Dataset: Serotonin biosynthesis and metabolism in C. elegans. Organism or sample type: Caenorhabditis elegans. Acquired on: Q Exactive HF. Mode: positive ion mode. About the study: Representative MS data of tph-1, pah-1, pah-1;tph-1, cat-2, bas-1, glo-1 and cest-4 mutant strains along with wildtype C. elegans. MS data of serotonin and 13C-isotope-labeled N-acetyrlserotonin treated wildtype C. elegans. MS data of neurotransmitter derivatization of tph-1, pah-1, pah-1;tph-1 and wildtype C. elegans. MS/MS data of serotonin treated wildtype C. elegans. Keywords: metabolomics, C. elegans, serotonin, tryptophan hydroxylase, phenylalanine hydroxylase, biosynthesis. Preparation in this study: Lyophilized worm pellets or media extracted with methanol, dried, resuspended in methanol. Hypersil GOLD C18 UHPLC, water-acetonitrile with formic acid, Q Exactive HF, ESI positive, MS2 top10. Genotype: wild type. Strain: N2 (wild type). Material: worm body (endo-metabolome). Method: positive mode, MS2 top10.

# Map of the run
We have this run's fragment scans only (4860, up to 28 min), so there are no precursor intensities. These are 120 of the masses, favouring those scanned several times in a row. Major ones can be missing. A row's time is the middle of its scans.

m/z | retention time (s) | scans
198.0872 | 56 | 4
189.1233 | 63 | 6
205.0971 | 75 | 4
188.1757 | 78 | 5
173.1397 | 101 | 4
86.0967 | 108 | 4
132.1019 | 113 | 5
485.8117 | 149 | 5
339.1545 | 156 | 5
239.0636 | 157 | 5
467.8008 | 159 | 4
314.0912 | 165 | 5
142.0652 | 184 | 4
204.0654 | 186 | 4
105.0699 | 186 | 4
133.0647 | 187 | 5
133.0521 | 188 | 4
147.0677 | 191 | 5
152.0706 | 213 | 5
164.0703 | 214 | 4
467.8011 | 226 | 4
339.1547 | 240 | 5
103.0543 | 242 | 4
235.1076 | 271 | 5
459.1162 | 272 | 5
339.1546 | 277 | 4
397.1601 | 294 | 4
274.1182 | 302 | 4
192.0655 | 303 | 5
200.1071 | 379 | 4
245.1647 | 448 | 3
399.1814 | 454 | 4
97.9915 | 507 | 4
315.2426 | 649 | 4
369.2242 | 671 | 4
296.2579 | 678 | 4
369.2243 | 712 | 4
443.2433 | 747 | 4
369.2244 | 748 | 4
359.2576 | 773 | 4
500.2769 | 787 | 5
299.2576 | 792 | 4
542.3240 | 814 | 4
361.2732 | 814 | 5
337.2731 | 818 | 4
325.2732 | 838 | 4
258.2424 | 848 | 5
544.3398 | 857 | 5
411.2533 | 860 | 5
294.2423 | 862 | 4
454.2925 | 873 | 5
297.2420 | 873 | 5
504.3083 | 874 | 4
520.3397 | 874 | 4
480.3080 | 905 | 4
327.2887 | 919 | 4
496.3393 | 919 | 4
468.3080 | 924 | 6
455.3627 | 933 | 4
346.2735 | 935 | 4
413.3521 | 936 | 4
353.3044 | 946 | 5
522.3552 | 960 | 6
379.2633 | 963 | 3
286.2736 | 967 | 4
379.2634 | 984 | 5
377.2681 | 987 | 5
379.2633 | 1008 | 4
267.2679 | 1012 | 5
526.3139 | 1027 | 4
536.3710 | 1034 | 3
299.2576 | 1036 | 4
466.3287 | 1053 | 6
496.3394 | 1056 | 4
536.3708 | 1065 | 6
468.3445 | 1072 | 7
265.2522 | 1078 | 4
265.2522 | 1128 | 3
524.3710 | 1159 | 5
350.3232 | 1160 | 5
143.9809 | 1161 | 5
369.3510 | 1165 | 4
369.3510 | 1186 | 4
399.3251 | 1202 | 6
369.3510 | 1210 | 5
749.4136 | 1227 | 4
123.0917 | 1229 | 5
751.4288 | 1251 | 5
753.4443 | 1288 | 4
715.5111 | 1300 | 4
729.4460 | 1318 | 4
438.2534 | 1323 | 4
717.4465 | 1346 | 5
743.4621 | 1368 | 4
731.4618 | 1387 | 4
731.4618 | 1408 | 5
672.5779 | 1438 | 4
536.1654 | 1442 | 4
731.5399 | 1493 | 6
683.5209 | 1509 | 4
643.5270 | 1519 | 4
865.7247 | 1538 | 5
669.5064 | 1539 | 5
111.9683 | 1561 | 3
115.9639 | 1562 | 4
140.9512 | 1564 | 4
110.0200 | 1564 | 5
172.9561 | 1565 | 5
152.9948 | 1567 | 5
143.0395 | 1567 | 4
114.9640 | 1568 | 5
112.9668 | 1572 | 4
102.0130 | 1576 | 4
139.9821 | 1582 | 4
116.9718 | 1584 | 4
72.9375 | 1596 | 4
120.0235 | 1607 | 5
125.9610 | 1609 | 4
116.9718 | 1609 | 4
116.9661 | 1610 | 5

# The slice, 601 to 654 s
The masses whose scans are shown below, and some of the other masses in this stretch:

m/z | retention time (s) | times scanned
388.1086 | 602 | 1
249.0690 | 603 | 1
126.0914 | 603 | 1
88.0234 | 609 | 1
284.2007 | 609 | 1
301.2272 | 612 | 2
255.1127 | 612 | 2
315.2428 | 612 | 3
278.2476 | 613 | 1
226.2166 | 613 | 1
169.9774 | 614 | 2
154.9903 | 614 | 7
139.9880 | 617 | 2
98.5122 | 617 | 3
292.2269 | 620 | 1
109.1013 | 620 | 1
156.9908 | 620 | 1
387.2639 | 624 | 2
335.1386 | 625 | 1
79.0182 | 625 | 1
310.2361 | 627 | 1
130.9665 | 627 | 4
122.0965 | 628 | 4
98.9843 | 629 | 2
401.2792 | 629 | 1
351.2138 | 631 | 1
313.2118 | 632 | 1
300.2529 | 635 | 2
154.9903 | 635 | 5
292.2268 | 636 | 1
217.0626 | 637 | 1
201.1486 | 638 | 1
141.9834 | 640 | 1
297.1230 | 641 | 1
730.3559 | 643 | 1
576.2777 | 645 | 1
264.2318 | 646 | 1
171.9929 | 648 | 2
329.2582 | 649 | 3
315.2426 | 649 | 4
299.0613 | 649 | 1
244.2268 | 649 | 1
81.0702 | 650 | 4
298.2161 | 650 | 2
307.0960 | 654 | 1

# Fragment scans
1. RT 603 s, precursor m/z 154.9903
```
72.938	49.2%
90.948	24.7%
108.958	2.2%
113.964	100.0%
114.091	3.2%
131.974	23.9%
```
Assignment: Reads as inorganic or metal-containing ion.

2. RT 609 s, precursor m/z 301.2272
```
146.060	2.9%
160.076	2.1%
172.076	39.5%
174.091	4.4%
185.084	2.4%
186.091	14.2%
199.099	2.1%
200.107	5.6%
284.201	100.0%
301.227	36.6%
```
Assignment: Ion formula C19H29N2O+; adduct and structure open.
Annotated peaks: 301.227: C19H29N2O+ (precursor); 284.201: C19H26NO+ (NH3 lost); 200.107: C13H14NO+; 186.091: C12H12NO+; 174.091: C11H12NO+; 172.076: C11H10NO+

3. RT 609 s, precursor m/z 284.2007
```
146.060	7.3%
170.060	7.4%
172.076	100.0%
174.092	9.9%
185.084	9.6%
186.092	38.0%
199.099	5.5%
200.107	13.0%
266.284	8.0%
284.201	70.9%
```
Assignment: Ion formula C19H26NO+; adduct and structure open.
Annotated peaks: 284.201: C19H26NO+ (precursor); 200.107: C13H14NO+ (C6H12 lost); 186.092: C12H12NO+ (C7H14 lost); 174.092: C11H12NO+; 172.076: C11H10NO+; 170.060: C11H8NO+; 146.060: C9H8NO+

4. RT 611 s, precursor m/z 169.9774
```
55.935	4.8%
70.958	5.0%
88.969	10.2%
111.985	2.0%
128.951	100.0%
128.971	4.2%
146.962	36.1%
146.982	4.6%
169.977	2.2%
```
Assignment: Reads as inorganic or metal-containing ion.

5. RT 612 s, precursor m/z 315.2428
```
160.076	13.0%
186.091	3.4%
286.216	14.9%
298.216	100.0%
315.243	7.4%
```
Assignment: Ion formula C20H31N2O+; adduct and structure open.
Annotated peaks: 315.243: C20H31N2O+ (precursor); 298.216: C20H28NO+ (NH3 lost); 286.216: C19H28NO+ (CH3N lost); 160.076: C10H10NO+

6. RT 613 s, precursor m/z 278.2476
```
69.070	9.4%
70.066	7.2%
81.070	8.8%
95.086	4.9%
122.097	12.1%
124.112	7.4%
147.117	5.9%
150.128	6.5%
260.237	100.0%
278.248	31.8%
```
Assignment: Ion formula C18H32NO+; adduct and structure open.
Annotated peaks: 278.248: C18H32NO+ (precursor); 260.237: C18H30N+ (H2O lost); 150.128: C10H16N+; 147.117: C11H15+; 124.112: C8H14N+; 122.097: C8H12N+; 95.086: C7H11+; 81.070: C6H9+; 70.066: C4H8N+; 69.070: C5H9+

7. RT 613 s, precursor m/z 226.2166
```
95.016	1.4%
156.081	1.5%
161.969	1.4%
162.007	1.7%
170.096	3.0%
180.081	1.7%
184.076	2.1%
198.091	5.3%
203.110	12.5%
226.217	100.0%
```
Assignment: Unknown.

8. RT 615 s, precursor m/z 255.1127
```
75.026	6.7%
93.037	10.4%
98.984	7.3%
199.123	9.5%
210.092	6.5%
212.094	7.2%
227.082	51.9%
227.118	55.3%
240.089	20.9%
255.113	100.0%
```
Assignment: Likely formula C15H14N2O2 ([M+H]+, ion C15H15N2O2+).
Annotated peaks: 255.113: C15H15N2O2+ (precursor); 240.089: C14H12N2O2+•; 227.118: C14H15N2O+ (CO lost); 227.082: C13H11N2O2+ (C2H4 lost); 212.094: C13H12N2O+•; 210.092: C14H12NO+ (CH3NO lost); 199.123: C13H15N2+ (C2O2 lost)

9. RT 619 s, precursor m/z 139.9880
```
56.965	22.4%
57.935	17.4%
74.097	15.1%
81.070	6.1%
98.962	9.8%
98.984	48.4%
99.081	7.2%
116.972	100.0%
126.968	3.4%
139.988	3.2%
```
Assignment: Reads as inorganic or metal-containing ion.

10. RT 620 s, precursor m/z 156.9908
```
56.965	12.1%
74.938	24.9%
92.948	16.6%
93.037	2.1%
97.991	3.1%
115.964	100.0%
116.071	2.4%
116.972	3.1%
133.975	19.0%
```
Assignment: Reads as inorganic or metal-containing ion.

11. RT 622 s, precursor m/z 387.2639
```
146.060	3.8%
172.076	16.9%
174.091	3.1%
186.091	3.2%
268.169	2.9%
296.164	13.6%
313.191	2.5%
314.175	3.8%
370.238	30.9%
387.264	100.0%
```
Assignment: Likely formula C23H34N2O3 ([M+H]+, ion C23H35N2O3+).
Annotated peaks: 387.264: C23H35N2O3+ (precursor); 370.238: C23H32NO3+ (NH3 lost); 314.175: C19H24NO3+ (C4H11N lost); 313.191: C19H25N2O2+ (C4H10O lost); 268.169: C18H22NO+; 186.091: C12H12NO+; 174.091: C11H12NO+; 172.076: C11H10NO+; 146.060: C9H8NO+

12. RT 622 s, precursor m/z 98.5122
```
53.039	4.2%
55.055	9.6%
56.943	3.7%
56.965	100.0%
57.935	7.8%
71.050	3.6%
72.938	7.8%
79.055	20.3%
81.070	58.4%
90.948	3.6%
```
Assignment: No confident match or formula.

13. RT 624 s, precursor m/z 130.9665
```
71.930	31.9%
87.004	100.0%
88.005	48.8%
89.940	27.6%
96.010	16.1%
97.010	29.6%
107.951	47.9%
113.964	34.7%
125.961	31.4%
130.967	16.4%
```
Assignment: Reads as inorganic or metal-containing ion.

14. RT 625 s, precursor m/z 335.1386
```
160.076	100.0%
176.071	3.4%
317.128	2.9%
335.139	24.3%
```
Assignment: Likely formula C20H18N2O3 ([M+H]+, ion C20H19N2O3+).
Annotated peaks: 335.139: C20H19N2O3+ (precursor); 160.076: C10H10NO+

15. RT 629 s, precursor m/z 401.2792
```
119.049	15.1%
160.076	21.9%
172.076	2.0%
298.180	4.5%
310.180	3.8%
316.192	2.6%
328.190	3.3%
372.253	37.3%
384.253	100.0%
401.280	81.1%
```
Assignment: Ion formula C24H37N2O3+; adduct and structure open.
Annotated peaks: 401.280: C24H37N2O3+ (precursor); 384.253: C24H34NO3+ (NH3 lost); 372.253: C23H34NO3+ (CH3N lost); 298.180: C19H24NO2+; 160.076: C10H10NO+; 119.049: C8H7O+

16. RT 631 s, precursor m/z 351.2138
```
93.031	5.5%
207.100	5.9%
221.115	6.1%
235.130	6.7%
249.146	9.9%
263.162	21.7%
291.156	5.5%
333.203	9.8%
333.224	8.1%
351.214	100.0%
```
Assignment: Ranked ion formulas (unconfirmed): C18H32NaO5+ 0.45. Losses from the precursor: H2O to 333.203.

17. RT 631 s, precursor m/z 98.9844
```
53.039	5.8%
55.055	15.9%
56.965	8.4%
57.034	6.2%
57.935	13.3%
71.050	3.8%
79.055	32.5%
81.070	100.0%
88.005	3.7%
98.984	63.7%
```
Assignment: No confident match or formula.

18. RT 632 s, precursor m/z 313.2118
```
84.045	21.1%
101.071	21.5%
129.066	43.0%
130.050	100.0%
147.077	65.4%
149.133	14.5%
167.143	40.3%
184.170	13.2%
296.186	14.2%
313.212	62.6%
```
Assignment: Ion formula C16H29N2O4+; adduct and structure open.
Annotated peaks: 313.212: C16H29N2O4+ (precursor); 296.186: C16H26NO4+ (NH3 lost); 184.170: C11H22NO+; 167.143: C11H19O+; 149.133: C11H17+; 147.077: C5H11N2O3+; 130.050: C5H8NO3+; 129.066: C5H9N2O2+; 101.071: C4H9N2O+; 84.045: C4H6NO+

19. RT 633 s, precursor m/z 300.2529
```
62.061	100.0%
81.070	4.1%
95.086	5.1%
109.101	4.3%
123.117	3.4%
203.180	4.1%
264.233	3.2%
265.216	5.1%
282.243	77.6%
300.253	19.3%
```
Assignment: A weak lead: NAE 15:1;O, C17H33NO3, [M+H]+.
Annotated peaks: 300.253: C17H34NO3+ (precursor); 282.243: C17H32NO2+ (H2O lost); 265.216: C17H29O2+ (H2O + NH3 lost); 203.180: C15H23+; 109.101: C8H13+; 95.086: C7H11+; 81.070: C6H9+; 62.061: C2H8NO+

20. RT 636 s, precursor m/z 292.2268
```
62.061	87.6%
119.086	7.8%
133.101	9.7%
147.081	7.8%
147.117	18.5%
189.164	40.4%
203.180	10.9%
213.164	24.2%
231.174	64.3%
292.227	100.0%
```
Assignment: Level 3: NAE 16:4 | C18H29NO2 | [M+H]+.
Annotated peaks: 292.227: C18H30NO2+ (precursor); 231.174: C16H23O+ (C2H7NO lost); 213.164: C16H21+; 203.180: C15H23+ (C3H7NO2 lost); 189.164: C14H21+; 147.117: C11H15+; 147.081: C10H11O+; 133.101: C10H13+; 119.086: C9H11+; 62.061: C2H8NO+

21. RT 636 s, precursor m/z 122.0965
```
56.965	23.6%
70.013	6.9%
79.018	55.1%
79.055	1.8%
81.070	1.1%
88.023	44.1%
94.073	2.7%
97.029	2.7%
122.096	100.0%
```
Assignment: Tentative composition C8H12N+. This spectrum alone may not be enough to confirm it. Some main peaks are unassigned, so the spectrum may be mixed.

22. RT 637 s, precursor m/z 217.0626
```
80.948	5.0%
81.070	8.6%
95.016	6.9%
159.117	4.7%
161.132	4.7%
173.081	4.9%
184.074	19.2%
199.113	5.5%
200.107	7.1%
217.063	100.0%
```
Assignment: Small ions: 81.070 C6H9+.

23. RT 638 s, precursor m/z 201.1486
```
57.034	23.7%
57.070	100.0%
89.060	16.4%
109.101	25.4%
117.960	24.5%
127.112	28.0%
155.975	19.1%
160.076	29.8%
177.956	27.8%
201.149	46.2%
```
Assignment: Ion formula C11H21O3+; adduct and structure open.
Annotated peaks: 201.149: C11H21O3+ (precursor); 127.112: C8H15O+ (C3H6O2 lost); 109.101: C8H13+ (C3H8O3 lost); 57.070: C4H9+; 57.034: C3H5O+

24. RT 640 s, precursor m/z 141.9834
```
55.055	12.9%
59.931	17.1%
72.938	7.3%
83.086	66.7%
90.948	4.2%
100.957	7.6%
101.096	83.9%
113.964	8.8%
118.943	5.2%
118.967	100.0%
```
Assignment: Reads as inorganic or metal-containing ion.

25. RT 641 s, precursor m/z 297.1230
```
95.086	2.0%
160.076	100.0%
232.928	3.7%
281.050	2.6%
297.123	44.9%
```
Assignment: Ion formula C17H17N2O3+; adduct and structure open.
Annotated peaks: 297.123: C17H17N2O3+ (precursor); 160.076: C10H10NO+

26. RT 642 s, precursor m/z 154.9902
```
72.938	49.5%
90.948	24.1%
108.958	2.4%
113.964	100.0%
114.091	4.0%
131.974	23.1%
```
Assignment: Reads as inorganic or metal-containing ion.

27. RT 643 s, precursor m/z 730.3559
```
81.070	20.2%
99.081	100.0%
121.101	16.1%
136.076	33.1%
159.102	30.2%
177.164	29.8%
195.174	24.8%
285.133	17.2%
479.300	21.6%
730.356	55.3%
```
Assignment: Ranked ion formulas (unconfirmed): C35H57NO13P+ 0.20. Small ions: 159.102 C8H15O3+, 136.076 C8H10NO+, 121.101 C9H13+, 99.081 C6H11O+, 81.070 C6H9+.

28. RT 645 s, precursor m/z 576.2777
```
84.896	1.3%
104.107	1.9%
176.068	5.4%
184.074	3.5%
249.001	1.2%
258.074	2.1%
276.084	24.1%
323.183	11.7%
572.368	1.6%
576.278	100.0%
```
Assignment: Likely formula C28H43NO10 ([M+Na]+, ion C28H43NNaO10+).
Annotated peaks: 576.278: C28H43NNaO10+ (precursor); 323.183: C16H28NaO5+; 276.084: C12H15NNaO5+; 258.074: C12H13NNaO4+; 249.001: C9H6NaO7+; 176.068: C8H11NNaO2+; 104.107: C5H14NO+

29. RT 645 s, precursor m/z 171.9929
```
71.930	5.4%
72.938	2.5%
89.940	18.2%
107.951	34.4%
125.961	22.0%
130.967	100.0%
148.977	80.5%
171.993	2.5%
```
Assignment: Reads as inorganic or metal-containing ion.

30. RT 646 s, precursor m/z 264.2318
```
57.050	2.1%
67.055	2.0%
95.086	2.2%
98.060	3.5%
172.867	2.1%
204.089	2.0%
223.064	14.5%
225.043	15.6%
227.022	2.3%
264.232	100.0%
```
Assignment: Small ions: 98.060 C5H8NO+, 95.086 C7H11+, 67.055 C5H7+.

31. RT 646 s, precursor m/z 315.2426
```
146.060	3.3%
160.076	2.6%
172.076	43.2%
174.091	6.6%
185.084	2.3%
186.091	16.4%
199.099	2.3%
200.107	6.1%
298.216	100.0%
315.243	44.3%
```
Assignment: Ion formula C20H31N2O+; adduct and structure open.
Annotated peaks: 315.243: C20H31N2O+ (precursor); 298.216: C20H28NO+ (NH3 lost); 200.107: C13H14NO+; 186.091: C12H12NO+; 174.091: C11H12NO+; 172.076: C11H10NO+

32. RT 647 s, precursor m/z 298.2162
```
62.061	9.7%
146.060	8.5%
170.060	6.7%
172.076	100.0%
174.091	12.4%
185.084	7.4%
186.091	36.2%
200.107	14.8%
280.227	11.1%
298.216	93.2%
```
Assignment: Ion formula C20H28NO+; adduct and structure open.
Annotated peaks: 298.216: C20H28NO+ (precursor); 200.107: C13H14NO+ (C7H14 lost); 186.091: C12H12NO+; 174.091: C11H12NO+; 172.076: C11H10NO+; 170.060: C11H8NO+; 146.060: C9H8NO+; 62.061: C2H8NO+

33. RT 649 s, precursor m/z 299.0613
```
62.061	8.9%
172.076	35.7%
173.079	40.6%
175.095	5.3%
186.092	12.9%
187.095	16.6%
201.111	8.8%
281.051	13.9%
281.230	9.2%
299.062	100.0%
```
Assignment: Losses from the precursor: H2O to 281.051. Small ions: 62.061 C2H8NO+.

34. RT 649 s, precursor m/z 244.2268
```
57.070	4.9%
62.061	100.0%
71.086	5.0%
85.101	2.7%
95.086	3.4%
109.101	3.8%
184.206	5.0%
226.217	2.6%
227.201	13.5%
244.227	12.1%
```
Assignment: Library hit: N-lauroylethanolamine; C14H29NO2; [M+H]+; CCCCCCCCCCCC(=O)NCCO. Chain, branch and double-bond positions are not determined.
Annotated peaks: 244.227: C14H30NO2+ (precursor); 227.201: C14H27O2+ (NH3 lost); 226.217: C14H28NO+ (H2O lost); 109.101: C8H13+; 95.086: C7H11+; 71.086: C5H11+; 62.061: C2H8NO+; 57.070: C4H9+

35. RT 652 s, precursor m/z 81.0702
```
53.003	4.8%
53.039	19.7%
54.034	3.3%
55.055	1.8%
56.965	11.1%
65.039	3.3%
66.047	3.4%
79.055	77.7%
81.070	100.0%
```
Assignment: Ion formula C6H9+; adduct and structure open. May be an in-source fragment.

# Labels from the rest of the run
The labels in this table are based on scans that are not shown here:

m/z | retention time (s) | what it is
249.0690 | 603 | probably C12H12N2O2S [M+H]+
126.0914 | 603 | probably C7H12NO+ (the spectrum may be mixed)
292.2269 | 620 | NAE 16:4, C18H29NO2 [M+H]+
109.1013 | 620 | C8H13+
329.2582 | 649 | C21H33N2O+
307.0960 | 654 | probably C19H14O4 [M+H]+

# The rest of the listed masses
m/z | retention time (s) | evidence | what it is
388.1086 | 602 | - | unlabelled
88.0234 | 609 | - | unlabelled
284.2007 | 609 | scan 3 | C19H26NO+
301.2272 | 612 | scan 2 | C19H29N2O+
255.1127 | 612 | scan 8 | probably C15H14N2O2 [M+H]+
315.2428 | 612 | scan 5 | C20H31N2O+
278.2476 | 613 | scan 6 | C18H32NO+
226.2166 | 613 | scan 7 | unlabelled
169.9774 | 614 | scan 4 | probably an inorganic or metal-containing ion
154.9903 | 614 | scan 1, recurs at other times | probably an inorganic or metal-containing ion (perhaps background, or a peak's tail)
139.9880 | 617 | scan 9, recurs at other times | probably an inorganic or metal-containing ion (perhaps background, or a peak's tail)
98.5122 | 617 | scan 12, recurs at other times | unlabelled (perhaps background, or a peak's tail)
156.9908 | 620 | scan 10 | probably an inorganic or metal-containing ion
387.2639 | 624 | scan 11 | probably C23H34N2O3 [M+H]+
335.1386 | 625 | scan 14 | probably C20H18N2O3 [M+H]+
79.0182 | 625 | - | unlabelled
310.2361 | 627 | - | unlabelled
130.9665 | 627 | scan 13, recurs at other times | probably an inorganic or metal-containing ion (perhaps background, or a peak's tail)
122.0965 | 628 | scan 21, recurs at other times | tentatively C8H12N+ (the spectrum may be mixed) (perhaps background, or a peak's tail)
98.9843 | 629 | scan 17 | unlabelled
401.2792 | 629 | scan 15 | C24H37N2O3+
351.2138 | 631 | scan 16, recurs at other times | unlabelled (perhaps background, or a peak's tail)
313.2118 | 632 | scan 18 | C16H29N2O4+
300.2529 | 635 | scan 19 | tentatively NAE 15:1;O, C17H33NO3 [M+H]+
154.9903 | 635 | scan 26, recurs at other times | probably an inorganic or metal-containing ion (perhaps background, or a peak's tail)
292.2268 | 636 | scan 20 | NAE 16:4, C18H29NO2 [M+H]+
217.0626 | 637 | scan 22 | unlabelled
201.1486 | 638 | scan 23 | C11H21O3+
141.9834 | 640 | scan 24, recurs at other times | probably an inorganic or metal-containing ion (perhaps background, or a peak's tail)
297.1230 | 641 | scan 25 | C17H17N2O3+
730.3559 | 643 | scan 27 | unlabelled
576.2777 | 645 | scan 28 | probably C28H43NO10 [M+Na]+
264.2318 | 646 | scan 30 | unlabelled
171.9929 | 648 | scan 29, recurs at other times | probably an inorganic or metal-containing ion (perhaps background, or a peak's tail)
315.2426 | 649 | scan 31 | C20H31N2O+
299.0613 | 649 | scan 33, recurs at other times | unlabelled (perhaps background, or a peak's tail)
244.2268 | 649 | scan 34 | putatively N-lauroylethanolamine or an isomer, C14H29NO2 [M+H]+
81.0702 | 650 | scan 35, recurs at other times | probably C6H9+ (perhaps background, or a peak's tail)
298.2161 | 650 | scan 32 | C20H28NO+